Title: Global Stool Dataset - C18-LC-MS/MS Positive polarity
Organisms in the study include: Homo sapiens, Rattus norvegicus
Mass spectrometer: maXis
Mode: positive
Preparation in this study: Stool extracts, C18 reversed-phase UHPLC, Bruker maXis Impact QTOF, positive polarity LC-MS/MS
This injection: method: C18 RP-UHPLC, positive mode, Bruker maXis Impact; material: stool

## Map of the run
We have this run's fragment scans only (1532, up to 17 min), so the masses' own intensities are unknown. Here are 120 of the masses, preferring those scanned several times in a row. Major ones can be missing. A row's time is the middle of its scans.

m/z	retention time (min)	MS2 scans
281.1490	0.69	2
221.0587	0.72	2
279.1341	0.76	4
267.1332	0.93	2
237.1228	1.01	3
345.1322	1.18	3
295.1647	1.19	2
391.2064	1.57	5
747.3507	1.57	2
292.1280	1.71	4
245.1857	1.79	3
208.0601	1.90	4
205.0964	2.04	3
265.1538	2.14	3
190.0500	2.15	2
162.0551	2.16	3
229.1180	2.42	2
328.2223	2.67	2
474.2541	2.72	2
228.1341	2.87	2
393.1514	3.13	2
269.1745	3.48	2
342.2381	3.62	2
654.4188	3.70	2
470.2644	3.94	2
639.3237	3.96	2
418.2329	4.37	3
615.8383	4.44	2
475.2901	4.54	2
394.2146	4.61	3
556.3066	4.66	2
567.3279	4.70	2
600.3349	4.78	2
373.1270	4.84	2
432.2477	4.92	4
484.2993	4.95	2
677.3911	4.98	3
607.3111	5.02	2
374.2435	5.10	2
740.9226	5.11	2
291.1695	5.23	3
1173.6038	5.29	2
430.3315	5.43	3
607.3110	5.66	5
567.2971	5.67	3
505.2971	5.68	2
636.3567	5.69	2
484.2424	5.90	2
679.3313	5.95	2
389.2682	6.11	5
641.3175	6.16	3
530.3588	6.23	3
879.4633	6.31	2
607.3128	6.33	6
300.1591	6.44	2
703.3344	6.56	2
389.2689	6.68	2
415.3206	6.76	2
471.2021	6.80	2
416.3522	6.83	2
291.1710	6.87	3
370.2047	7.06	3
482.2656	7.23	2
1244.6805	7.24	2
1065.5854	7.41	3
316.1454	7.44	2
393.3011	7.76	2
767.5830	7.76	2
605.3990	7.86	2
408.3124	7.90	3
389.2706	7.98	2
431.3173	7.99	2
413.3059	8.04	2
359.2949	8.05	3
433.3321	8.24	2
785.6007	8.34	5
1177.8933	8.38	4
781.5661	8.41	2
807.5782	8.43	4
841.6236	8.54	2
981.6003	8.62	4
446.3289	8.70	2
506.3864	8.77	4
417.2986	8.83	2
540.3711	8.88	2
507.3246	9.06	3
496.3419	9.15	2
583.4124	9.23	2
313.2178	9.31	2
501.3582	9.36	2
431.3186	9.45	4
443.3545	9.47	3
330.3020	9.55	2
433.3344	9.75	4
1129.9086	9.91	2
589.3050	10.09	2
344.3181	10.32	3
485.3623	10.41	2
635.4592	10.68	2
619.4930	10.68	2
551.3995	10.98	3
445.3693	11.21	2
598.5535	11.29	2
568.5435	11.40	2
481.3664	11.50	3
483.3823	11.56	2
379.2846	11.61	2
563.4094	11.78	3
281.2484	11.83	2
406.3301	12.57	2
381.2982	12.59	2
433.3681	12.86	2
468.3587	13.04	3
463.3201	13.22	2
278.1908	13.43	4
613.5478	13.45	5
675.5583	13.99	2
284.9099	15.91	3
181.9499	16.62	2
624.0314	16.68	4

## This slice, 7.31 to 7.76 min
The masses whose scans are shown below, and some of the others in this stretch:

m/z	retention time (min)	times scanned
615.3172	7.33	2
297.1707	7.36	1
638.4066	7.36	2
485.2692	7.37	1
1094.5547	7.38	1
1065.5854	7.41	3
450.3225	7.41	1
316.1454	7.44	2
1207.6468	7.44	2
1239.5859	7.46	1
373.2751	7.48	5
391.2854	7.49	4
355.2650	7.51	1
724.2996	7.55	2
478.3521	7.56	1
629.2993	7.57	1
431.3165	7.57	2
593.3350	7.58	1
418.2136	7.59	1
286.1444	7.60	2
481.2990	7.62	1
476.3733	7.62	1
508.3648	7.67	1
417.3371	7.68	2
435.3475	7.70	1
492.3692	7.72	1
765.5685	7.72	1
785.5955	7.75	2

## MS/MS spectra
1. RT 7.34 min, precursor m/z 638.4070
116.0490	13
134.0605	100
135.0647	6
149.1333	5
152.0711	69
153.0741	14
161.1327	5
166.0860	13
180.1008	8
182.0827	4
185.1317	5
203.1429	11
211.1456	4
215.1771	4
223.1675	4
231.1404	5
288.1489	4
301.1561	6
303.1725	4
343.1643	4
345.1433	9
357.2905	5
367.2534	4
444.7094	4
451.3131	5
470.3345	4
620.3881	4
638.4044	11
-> Candidate ion formulas, none certain: C31H61NO10P+, score 0.20. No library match.

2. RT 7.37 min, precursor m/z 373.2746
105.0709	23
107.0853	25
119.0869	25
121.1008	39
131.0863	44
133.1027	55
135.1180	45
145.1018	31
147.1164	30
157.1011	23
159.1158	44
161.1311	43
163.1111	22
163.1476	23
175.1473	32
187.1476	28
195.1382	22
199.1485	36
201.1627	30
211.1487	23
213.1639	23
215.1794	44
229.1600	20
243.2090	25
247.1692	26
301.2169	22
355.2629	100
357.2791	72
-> Composition C24H37O3+; not identified further. (p = 1.00). Class: Steroids and steroid derivatives.
Fragment ions: 105.0709 C8H9+ | 107.0853 C8H11+ | 119.0869 C9H11+ | 121.1008 C9H13+ | 131.0863 C10H11+ | 133.1027 C10H13+ | 135.1180 C10H15+ | 145.1018 C11H13+ | 147.1164 C11H15+ | 157.1011 C12H13+ | 159.1158 C12H15+ | 161.1311 C12H17+ | 163.1111 C11H15O+ | 163.1476 C12H19+ | 175.1473 C13H19+ (C11H18O3 lost) | 187.1476 C14H19+ (C10H18O3 lost) | 195.1382 C12H19O2+ (C12H18O lost) | 199.1485 C15H19+ (C9H18O3 lost) | 201.1627 C15H21+ (C9H16O3 lost) | 211.1487 C16H19+ (C8H18O3 lost) | 213.1639 C16H21+ (C8H16O3 lost) | 215.1794 C16H23+ (C8H14O3 lost) | 229.1600 C16H21O+ (C8H16O2 lost) | 243.2090 C18H27+ (C6H10O3 lost) | 247.1692 C16H23O2+ (C8H14O lost) | 301.2169 C20H29O2+ (C4H8O lost) | 355.2629 C24H35O2+ (H2O lost)

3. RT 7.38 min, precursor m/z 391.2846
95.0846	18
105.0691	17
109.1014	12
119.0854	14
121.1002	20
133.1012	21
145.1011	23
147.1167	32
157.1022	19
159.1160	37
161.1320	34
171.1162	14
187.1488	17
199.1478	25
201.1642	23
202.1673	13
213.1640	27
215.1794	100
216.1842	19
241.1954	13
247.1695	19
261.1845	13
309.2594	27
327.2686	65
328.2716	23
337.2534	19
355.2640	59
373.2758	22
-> Composition C24H39O4+; not identified further. This ion alone may not settle the call. (p = 0.93).
Fragment ions: 95.0846 C7H11+ | 105.0691 C8H9+ | 109.1014 C8H13+ | 119.0854 C9H11+ | 121.1002 C9H13+ | 133.1012 C10H13+ | 145.1011 C11H13+ | 147.1167 C11H15+ | 157.1022 C12H13+ | 159.1160 C12H15+ | 161.1320 C12H17+ | 171.1162 C13H15+ | 187.1488 C14H19+ | 199.1478 C15H19+ (C9H20O4 lost) | 201.1642 C15H21+ (C9H18O4 lost) | 213.1640 C16H21+ (C8H18O4 lost) | 215.1794 C16H23+ (C8H16O4 lost) | 241.1954 C18H25+ (C6H14O4 lost) | 247.1695 C16H23O2+ (C8H16O2 lost) | 261.1845 C17H25O2+ (C7H14O2 lost) | 309.2594 C23H33+ | 327.2686 C23H35O+ (CH2O2 + H2O lost) | 337.2534 C24H33O+ (3 H2O lost) | 355.2640 C24H35O2+ (2 H2O lost) | 373.2758 C24H37O3+ (H2O lost)

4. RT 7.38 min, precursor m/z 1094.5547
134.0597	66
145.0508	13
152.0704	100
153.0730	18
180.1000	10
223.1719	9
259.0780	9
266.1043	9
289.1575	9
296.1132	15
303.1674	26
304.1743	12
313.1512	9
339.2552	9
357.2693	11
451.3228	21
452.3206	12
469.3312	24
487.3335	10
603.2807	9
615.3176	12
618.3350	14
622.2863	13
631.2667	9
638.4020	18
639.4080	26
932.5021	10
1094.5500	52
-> Likely formula C55H83NO21 ([M+H]+, ion C55H84NO21+). (p = 0.76). Class: Prenol lipids.
Fragment ions: 134.0597 C8H8NO+ | 145.0508 C6H9O4+ | 152.0704 C8H10NO2+ | 223.1719 C14H23O2+ | 259.0780 C18H11O2+ | 266.1043 C13H16NO5+ | 289.1575 C21H21O+ | 296.1132 C14H18NO6+ | 304.1743 C14H26NO6+ | 313.1512 C12H25O9+ | 339.2552 C20H35O4+ | 469.3312 C30H45O4+ | 487.3335 C37H43+ | 618.3350 C26H52NO15+ | 638.4020 C38H56NO7+ | 932.5021 C49H74NO16+ (C6H10O5 lost) | 1094.5500 C55H84NO21+ precursor
Candidates for C55H83NO21 [M+H]+, with the chance of each: avenacin A-1, CNc1ccccc1C(=O)OC1CC2(C)C(O)CC3(C)C4(C)CCC5C(C)(CO)C(OC6OCC(OC7OC(CO)C(O)C(O)C7O)C(O)C6OC6OC(CO)C(O)C(O)C6O)CCC5(C)C4CC4OC43C2CC1(C)C=O (0.44) | CNc1ccc(C(=O)OC2CC3(C)CCC4(C)C5(C)CCC6C(C)(CO)C(OC7OCC(OC8OC(CO)C(O)C(O)C8O)C(O)C7OC7OC(CO)C(O)C(O)C7O)CCC6(C)C5CC5OC54C3(O)CC2(C)C=O)cc1 (0.09) | CNc1ccccc1C(=O)OC1CC2(C)CCC3(C)C4(C)CCC5C(C)(CO)C(OC6OCC(OC7OC(CO)C(O)C(O)C7O)C(O)C6OC6OC(CO)C(O)C(O)C6O)CCC5(C)C4CC4OC43C2(O)CC1(C)C=O (0.07) | something else (0.40)

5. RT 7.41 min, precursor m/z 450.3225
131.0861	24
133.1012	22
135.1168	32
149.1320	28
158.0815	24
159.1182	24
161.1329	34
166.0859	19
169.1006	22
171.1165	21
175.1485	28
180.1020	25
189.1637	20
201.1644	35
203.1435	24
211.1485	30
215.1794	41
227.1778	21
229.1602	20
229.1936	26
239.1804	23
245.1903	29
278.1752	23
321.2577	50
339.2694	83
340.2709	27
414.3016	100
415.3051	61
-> [M+H]+ of C26H43NO5. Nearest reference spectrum glycodeoxycholic acid, CC(CCC(=O)NCC(=O)O)C1CCC2C3CCC4CC(O)CCC4(C)C3CC(O)C12C; the fit is partial, so an isomer is as likely.
Fragment ions: 133.1012 C10H13+ | 135.1168 C10H15+ | 149.1320 C11H17+ | 158.0815 C7H12NO3+ | 159.1182 C12H15+ | 161.1329 C12H17+ | 175.1485 C13H19+ | 189.1637 C14H21+ | 201.1644 C15H21+ | 203.1435 C14H19O+ | 211.1485 C16H19+ | 215.1794 C16H23+ | 227.1778 C17H23+ | 229.1602 C16H21O+ | 229.1936 C17H25+ | 239.1804 C18H23+ | 245.1903 C17H25O+ | 321.2577 C24H33+ | 339.2694 C24H35O+ | 414.3016 C26H40NO3+ (2 H2O lost)

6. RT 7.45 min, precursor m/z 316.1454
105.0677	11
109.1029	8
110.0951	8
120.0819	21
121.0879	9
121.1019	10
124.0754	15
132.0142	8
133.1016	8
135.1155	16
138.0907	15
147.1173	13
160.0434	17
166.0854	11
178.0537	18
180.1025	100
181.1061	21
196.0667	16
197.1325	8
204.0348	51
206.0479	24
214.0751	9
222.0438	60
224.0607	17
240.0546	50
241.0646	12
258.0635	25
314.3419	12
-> Reads as calcium adduct ion (CaC13H26NO5+). (p = 0.51)

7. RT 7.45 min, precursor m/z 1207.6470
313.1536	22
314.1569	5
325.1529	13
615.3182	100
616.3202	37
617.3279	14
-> Composition C66H88N8NaO12+; not identified further. Some main peaks are unassigned, so the spectrum may be mixed.

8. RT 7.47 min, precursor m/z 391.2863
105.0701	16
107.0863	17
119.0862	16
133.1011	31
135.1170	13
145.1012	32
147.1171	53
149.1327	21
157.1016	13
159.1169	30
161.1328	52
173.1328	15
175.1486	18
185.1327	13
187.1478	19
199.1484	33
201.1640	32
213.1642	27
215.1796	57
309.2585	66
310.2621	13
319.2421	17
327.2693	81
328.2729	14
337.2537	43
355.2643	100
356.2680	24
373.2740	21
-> 12-Ketolithocholic acid, C24H38O4, [M+H]+, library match (level 2). SMILES C1C(=O)C2(C)C(C(C)CCC(=O)O)CCC2C2CCC3CC(O)CCC3(C)C12.
Fragment ions: 105.0701 C8H9+ | 107.0863 C8H11+ | 119.0862 C9H11+ | 133.1011 C10H13+ | 135.1170 C10H15+ | 145.1012 C11H13+ | 147.1171 C11H15+ | 149.1327 C11H17+ | 157.1016 C12H13+ | 159.1169 C12H15+ | 161.1328 C12H17+ | 173.1328 C13H17+ | 175.1486 C13H19+ | 185.1327 C14H17+ | 187.1478 C14H19+ | 199.1484 C15H19+ (C9H20O4 lost) | 201.1640 C15H21+ (C9H18O4 lost) | 213.1642 C16H21+ (C8H18O4 lost) | 215.1796 C16H23+ (C8H16O4 lost) | 309.2585 C23H33+ | 319.2421 C24H31+ | 327.2693 C23H35O+ (CH2O2 + H2O lost) | 337.2537 C24H33O+ (3 H2O lost) | 355.2643 C24H35O2+ (2 H2O lost) | 373.2740 C24H37O3+ (H2O lost)

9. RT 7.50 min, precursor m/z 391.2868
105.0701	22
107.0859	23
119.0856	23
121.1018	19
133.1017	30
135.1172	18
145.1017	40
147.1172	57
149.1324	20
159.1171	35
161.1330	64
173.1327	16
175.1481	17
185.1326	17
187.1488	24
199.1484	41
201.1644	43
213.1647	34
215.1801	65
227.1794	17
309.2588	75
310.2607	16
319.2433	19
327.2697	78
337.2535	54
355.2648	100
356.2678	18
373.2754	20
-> C24H38O4, seen as [M+H]+. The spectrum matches 12-Ketolithocholic acid, CC(CCC(=O)O)C1CCC2C3CCC4CC(O)CCC4(C)C3CC(=O)C12C (MSI level 2). (Lipids and lipid-like molecules / Steroids and steroid derivatives).
Fragment ions: 105.0701 C8H9+ | 107.0859 C8H11+ | 119.0856 C9H11+ | 121.1018 C9H13+ | 133.1017 C10H13+ | 135.1172 C10H15+ | 145.1017 C11H13+ | 147.1172 C11H15+ | 149.1324 C11H17+ | 159.1171 C12H15+ | 161.1330 C12H17+ | 173.1327 C13H17+ | 175.1481 C13H19+ | 185.1326 C14H17+ | 187.1488 C14H19+ | 199.1484 C15H19+ (C9H20O4 lost) | 201.1644 C15H21+ (C9H18O4 lost) | 213.1647 C16H21+ (C8H18O4 lost) | 215.1801 C16H23+ (C8H16O4 lost) | 227.1794 C17H23+ (C7H16O4 lost) | 309.2588 C23H33+ | 319.2433 C24H31+ | 327.2697 C23H35O+ (CH2O2 + H2O lost) | 337.2535 C24H33O+ (3 H2O lost) | 355.2648 C24H35O2+ (2 H2O lost) | 373.2754 C24H37O3+ (H2O lost)

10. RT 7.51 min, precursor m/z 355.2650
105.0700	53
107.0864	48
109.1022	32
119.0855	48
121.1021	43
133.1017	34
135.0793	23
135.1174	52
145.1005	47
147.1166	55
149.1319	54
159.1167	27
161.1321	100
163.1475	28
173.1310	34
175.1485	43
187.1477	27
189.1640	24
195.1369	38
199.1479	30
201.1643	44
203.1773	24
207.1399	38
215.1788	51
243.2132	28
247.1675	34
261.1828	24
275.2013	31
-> Composition C24H35O2+; not identified further. (p = 1.00). Class: Steroids and steroid derivatives.
Fragment ions: 105.0700 C8H9+ | 107.0864 C8H11+ | 109.1022 C8H13+ | 119.0855 C9H11+ | 121.1021 C9H13+ | 133.1017 C10H13+ | 135.0793 C9H11O+ | 135.1174 C10H15+ | 145.1005 C11H13+ | 147.1166 C11H15+ | 149.1319 C11H17+ | 159.1167 C12H15+ (C12H20O2 lost) | 161.1321 C12H17+ (C12H18O2 lost) | 163.1475 C12H19+ (C12H16O2 lost) | 173.1310 C13H17+ (C11H18O2 lost) | 175.1485 C13H19+ (C11H16O2 lost) | 187.1477 C14H19+ (C10H16O2 lost) | 189.1640 C14H21+ (C10H14O2 lost) | 195.1369 C12H19O2+ (C12H16 lost) | 199.1479 C15H19+ (C9H16O2 lost) | 201.1643 C15H21+ (C9H14O2 lost) | 203.1773 C15H23+ (C9H12O2 lost) | 207.1399 C13H19O2+ (C11H16 lost) | 215.1788 C16H23+ (C8H12O2 lost) | 243.2132 C18H27+ (C6H8O2 lost) | 247.1675 C16H23O2+ (C8H12 lost) | 261.1828 C17H25O2+ (C7H10 lost) | 275.2013 C18H27O2+ (C6H8 lost)

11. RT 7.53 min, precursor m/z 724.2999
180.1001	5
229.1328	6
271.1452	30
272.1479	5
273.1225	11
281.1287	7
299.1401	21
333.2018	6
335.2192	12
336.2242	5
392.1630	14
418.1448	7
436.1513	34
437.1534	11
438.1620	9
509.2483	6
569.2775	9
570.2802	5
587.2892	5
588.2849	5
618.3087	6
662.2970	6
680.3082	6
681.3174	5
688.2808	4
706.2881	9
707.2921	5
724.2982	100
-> Neutral losses: H2O to 706.2881, 2 H2O to 688.2808, CO2 to 680.3082. Candidate ion formulas, none certain: C31H51NO16P+, score 0.89. Top candidate: [M+H]+ of C31H50NO16P. Assuming C31H51NO16P+: fragment formulas: 706.2881 C31H49NO15P+, 438.1620 C17H28NO12+, 418.1448 C14H29NO11P+, 335.2192 C20H31O4+, 281.1287 C15H22O3P+, 273.1225 C13H22O4P+, 180.1001 C10H14NO2+. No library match.

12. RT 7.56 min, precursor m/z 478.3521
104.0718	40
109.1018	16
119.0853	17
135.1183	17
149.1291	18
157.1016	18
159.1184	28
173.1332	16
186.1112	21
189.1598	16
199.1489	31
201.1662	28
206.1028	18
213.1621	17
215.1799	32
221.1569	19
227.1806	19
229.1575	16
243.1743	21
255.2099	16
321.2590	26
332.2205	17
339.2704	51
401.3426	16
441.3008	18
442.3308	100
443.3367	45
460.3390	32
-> Likely formula C28H47NO5 ([M+H]+, ion C28H48NO5+). (p = 0.83). Class: Steroids and steroid derivatives.
Fragment ions: 104.0718 C4H10NO2+ | 109.1018 C8H13+ | 119.0853 C9H11+ | 135.1183 C10H15+ | 157.1016 C12H13+ | 159.1184 C12H15+ | 173.1332 C13H17+ | 186.1112 C9H16NO3+ | 199.1489 C15H19+ | 201.1662 C15H21+ | 206.1028 C8H16NO5+ | 213.1621 C16H21+ | 215.1799 C16H23+ | 227.1806 C17H23+ | 229.1575 C16H21O+ | 243.1743 C17H23O+ | 255.2099 C19H27+ | 332.2205 C20H30NO3+ (C8H18O2 lost) | 401.3426 C27H45O2+ (CH3NO3 lost) | 442.3308 C28H44NO3+ (2 H2O lost) | 460.3390 C28H46NO4+ (H2O lost)
Candidates for C28H47NO5 [M+H]+, with the chance of each: CCOC(=O)CNC(=O)CCC(C)C1CCC2C3CCC4CC(O)CCC4(C)C3CC(O)C12C (0.10) | CC(CCC(=O)NCCCC(=O)O)C1CCC2C3C(O)CC4CCCCC4(C)C3CC(O)C12C (in silico) (0.08) | CC(CCC(=O)NCCCC(=O)O)C1CCC2C3CCC4CC(O)CCC4(C)C3CC(O)C12C (in silico) (0.06) | something else (0.76)

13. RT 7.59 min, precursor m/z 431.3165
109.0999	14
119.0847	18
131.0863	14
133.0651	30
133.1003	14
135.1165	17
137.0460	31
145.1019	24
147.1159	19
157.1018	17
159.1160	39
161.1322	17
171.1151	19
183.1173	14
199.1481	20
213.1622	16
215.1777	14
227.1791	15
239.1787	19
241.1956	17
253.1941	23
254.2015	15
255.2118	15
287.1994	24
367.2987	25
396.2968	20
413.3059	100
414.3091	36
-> Composition C27H43O4+; not identified further. (p = 1.00). Class: Steroids and steroid derivatives.
Fragment ions: 109.0999 C8H13+ | 119.0847 C9H11+ | 131.0863 C10H11+ | 133.0651 C9H9O+ | 133.1003 C10H13+ | 135.1165 C10H15+ | 145.1019 C11H13+ | 147.1159 C11H15+ | 157.1018 C12H13+ | 159.1160 C12H15+ | 161.1322 C12H17+ | 171.1151 C13H15+ | 183.1173 C14H15+ | 199.1481 C15H19+ | 213.1622 C16H21+ | 215.1777 C16H23+ | 227.1791 C17H23+ | 239.1787 C18H23+ (C9H20O4 lost) | 241.1956 C18H25+ (C9H18O4 lost) | 253.1941 C19H25+ (C8H18O4 lost) | 255.2118 C19H27+ (C8H16O4 lost) | 287.1994 C19H27O2+ (C8H16O2 lost) | 367.2987 C26H39O+ (CH2O2 + H2O lost) | 413.3059 C27H41O3+ (H2O lost)

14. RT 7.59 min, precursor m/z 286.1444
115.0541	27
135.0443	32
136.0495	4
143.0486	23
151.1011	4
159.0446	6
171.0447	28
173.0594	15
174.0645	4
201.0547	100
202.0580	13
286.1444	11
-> C17H19NO3, [M+H]+: Piperine or an isomer (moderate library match). O=C(C=CC=Cc1ccc2c(c1)OCO2)N1CCCCC1. Class: Alkaloids and derivatives.
Fragment ions: 115.0541 C9H7+ (C8H13NO3 lost) | 135.0443 C8H7O2+ (C9H13NO lost) | 143.0486 C10H7O+ (C7H13NO2 lost) | 159.0446 C10H7O2+ (C7H13NO lost) | 171.0447 C11H7O2+ (C6H13NO lost) | 173.0594 C11H9O2+ (C6H11NO lost) | 201.0547 C12H9O3+ (C5H11N lost) | 286.1444 C17H20NO3+ precursor

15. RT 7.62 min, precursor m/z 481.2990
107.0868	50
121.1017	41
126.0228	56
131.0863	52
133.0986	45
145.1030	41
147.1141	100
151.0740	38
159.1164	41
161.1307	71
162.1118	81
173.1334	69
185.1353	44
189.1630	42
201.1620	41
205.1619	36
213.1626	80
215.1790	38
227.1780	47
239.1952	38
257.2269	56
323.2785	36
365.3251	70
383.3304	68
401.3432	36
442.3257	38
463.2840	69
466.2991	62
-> Likely formula C27H48O7S ([M+H-2H2O]+, ion C27H45O5S+). (p = 0.82). Class: Steroids and steroid derivatives. A better scan would help confirm this.
Fragment ions: 107.0868 C8H11+ | 121.1017 C9H13+ | 131.0863 C10H11+ | 151.0740 C9H11O2+ | 159.1164 C12H15+ | 161.1307 C12H17+ | 173.1334 C13H17+ | 185.1353 C11H21S+ | 189.1630 C14H21+ | 201.1620 C15H21+ | 205.1619 C11H25OS+ | 213.1626 C16H21+ | 215.1790 C16H23+ | 227.1780 C17H23+ | 323.2785 C21H39S+ (C6H6O5 lost) | 365.3251 C24H45S+ (C3O5 lost) | 383.3304 C27H43O+ (H2O4S lost) | 401.3432 C27H45O2+ (SO3 lost) | 463.2840 C27H43O4S+ (H2O lost)

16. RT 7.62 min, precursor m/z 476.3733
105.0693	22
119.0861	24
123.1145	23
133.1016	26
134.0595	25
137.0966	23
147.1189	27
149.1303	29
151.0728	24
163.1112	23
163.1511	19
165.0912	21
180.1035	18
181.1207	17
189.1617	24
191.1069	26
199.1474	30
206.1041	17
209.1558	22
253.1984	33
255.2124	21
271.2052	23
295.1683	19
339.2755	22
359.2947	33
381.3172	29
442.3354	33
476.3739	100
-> Ion formula probably C29H50NO4+. A better scan would help confirm this. (p = 0.86).
Fragment ions: 105.0693 C8H9+ | 119.0861 C9H11+ | 133.1016 C10H13+ | 134.0595 C8H8NO+ | 137.0966 C9H13O+ | 163.1112 C11H15O+ | 165.0912 C10H13O2+ | 180.1035 C10H14NO2+ | 181.1207 C11H17O2+ | 189.1617 C14H21+ | 191.1069 C12H15O2+ | 199.1474 C15H19+ | 209.1558 C13H21O2+ | 255.2124 C19H27+ | 271.2052 C19H27O+ | 359.2947 C24H39O2+ (C5H11NO2 lost) | 381.3172 C27H41O+ | 442.3354 C28H44NO3+ | 476.3739 C29H50NO4+ precursor

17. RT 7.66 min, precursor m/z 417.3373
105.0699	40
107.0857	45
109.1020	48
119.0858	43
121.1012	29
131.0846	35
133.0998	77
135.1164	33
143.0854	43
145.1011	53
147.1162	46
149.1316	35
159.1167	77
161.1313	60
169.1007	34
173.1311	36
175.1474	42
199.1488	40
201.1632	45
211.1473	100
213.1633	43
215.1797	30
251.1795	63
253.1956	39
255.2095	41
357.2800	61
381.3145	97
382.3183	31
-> Composition C27H45O3+; not identified further. (p = 1.00). Class: Steroids and steroid derivatives.
Fragment ions: 105.0699 C8H9+ | 107.0857 C8H11+ | 109.1020 C8H13+ | 119.0858 C9H11+ | 121.1012 C9H13+ | 131.0846 C10H11+ | 133.0998 C10H13+ | 135.1164 C10H15+ | 143.0854 C11H11+ | 145.1011 C11H13+ | 147.1162 C11H15+ | 149.1316 C11H17+ | 159.1167 C12H15+ | 161.1313 C12H17+ | 169.1007 C13H13+ | 173.1311 C13H17+ | 175.1474 C13H19+ | 199.1488 C15H19+ | 201.1632 C15H21+ | 211.1473 C16H19+ | 213.1633 C16H21+ | 215.1797 C16H23+ | 255.2095 C19H27+ (C8H18O3 lost) | 357.2800 C24H37O2+ (C3H8O lost) | 381.3145 C27H41O+ (2 H2O lost)

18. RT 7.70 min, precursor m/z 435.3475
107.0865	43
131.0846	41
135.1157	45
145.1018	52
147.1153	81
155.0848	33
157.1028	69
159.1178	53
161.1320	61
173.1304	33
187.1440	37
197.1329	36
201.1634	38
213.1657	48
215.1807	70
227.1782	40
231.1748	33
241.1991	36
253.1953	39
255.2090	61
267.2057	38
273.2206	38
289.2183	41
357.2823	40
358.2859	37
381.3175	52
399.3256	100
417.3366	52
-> Composition C27H47O4+; not identified further. (p = 0.99). Class: Steroids and steroid derivatives.
Fragment ions: 107.0865 C8H11+ | 131.0846 C10H11+ | 135.1157 C10H15+ | 145.1018 C11H13+ | 147.1153 C11H15+ | 155.0848 C12H11+ | 157.1028 C12H13+ | 159.1178 C12H15+ | 161.1320 C12H17+ | 197.1329 C15H17+ | 201.1634 C15H21+ | 213.1657 C16H21+ | 215.1807 C16H23+ | 227.1782 C17H23+ | 231.1748 C16H23O+ | 273.2206 C19H29O+ (C8H18O3 lost) | 289.2183 C19H29O2+ (C8H18O2 lost) | 357.2823 C24H37O2+ | 381.3175 C27H41O+ (3 H2O lost) | 399.3256 C27H43O2+ (2 H2O lost) | 417.3366 C27H45O3+ (H2O lost)

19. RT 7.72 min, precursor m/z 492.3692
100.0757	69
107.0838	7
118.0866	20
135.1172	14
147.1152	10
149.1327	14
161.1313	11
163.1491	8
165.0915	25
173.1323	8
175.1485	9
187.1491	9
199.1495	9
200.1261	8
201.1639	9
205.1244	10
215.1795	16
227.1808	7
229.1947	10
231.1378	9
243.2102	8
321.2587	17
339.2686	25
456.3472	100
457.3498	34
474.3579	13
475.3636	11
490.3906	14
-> [M+H]+ of C29H49NO5; a weak lead is Val-DCA, CC(C)C(NC(=O)CCC(C)C1CCC2C3CCC4CC(O)CCC4(C)C3CC(O)C12C)C(=O)O or something close to it. (p = 0.68).
Fragment ions: 100.0757 C5H10NO+ | 107.0838 C8H11+ | 118.0866 C5H12NO2+ | 135.1172 C10H15+ | 147.1152 C11H15+ | 149.1327 C11H17+ | 161.1313 C12H17+ | 163.1491 C12H19+ | 165.0915 C10H13O2+ | 173.1323 C13H17+ | 175.1485 C13H19+ | 187.1491 C14H19+ | 199.1495 C15H19+ | 200.1261 C10H18NO3+ | 201.1639 C15H21+ | 205.1244 C13H17O2+ | 215.1795 C16H23+ | 227.1808 C17H23+ | 229.1947 C17H25+ | 231.1378 C15H19O2+ | 243.2102 C18H27+ | 456.3472 C29H46NO3+ (2 H2O lost) | 474.3579 C29H48NO4+ (H2O lost)

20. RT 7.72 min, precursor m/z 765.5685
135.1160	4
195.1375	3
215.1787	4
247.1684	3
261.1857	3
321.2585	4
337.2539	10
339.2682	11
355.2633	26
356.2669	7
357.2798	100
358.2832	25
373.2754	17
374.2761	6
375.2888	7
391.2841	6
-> Ion formula probably C48H77O7+. A better scan would help confirm this. (p = 0.71).
Fragment ions: 135.1160 C10H15+ | 337.2539 C24H33O+ | 339.2682 C24H35O+ | 355.2633 C24H35O2+ | 357.2798 C24H37O2+ | 373.2754 C24H37O3+ | 375.2888 C24H39O3+ | 391.2841 C24H39O4+

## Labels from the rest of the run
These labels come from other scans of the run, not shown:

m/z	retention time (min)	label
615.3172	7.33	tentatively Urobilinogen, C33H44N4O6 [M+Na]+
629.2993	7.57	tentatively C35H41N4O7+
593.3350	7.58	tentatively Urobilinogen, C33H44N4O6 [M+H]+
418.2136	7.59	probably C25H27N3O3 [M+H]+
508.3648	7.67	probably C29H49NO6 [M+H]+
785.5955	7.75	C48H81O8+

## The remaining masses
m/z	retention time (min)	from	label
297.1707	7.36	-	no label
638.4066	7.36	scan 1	no label
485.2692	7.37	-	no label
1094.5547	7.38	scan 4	probably C55H83NO21 [M+H]+
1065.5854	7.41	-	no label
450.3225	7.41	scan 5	tentatively glycodeoxycholic acid or an isomer, C26H43NO5 [M+H]+
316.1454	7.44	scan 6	probably a calcium adduct ion
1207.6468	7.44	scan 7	probably C66H88N8NaO12+ (the spectrum may be mixed)
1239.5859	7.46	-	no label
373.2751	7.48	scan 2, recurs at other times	C24H37O3+ (perhaps background, or a peak's tail)
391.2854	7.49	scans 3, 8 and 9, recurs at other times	putatively 12-Ketolithocholic acid, C24H38O4 [M+H]+ (perhaps background, or a peak's tail)
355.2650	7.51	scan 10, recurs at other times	C24H35O2+ (perhaps background, or a peak's tail)
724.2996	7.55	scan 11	no label
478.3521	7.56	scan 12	probably C28H47NO5 [M+H]+
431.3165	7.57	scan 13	C27H43O4+
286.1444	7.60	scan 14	tentatively Piperine or an isomer, C17H19NO3 [M+H]+
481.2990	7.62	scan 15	probably C27H48O7S [M+H-2H2O]+
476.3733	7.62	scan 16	tentatively C29H50NO4+
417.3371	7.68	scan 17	C27H45O3+
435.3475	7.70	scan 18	C27H47O4+
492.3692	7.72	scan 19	tentatively Val-DCA or an isomer, C29H49NO5 [M+H]+
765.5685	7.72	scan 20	tentatively C48H77O7+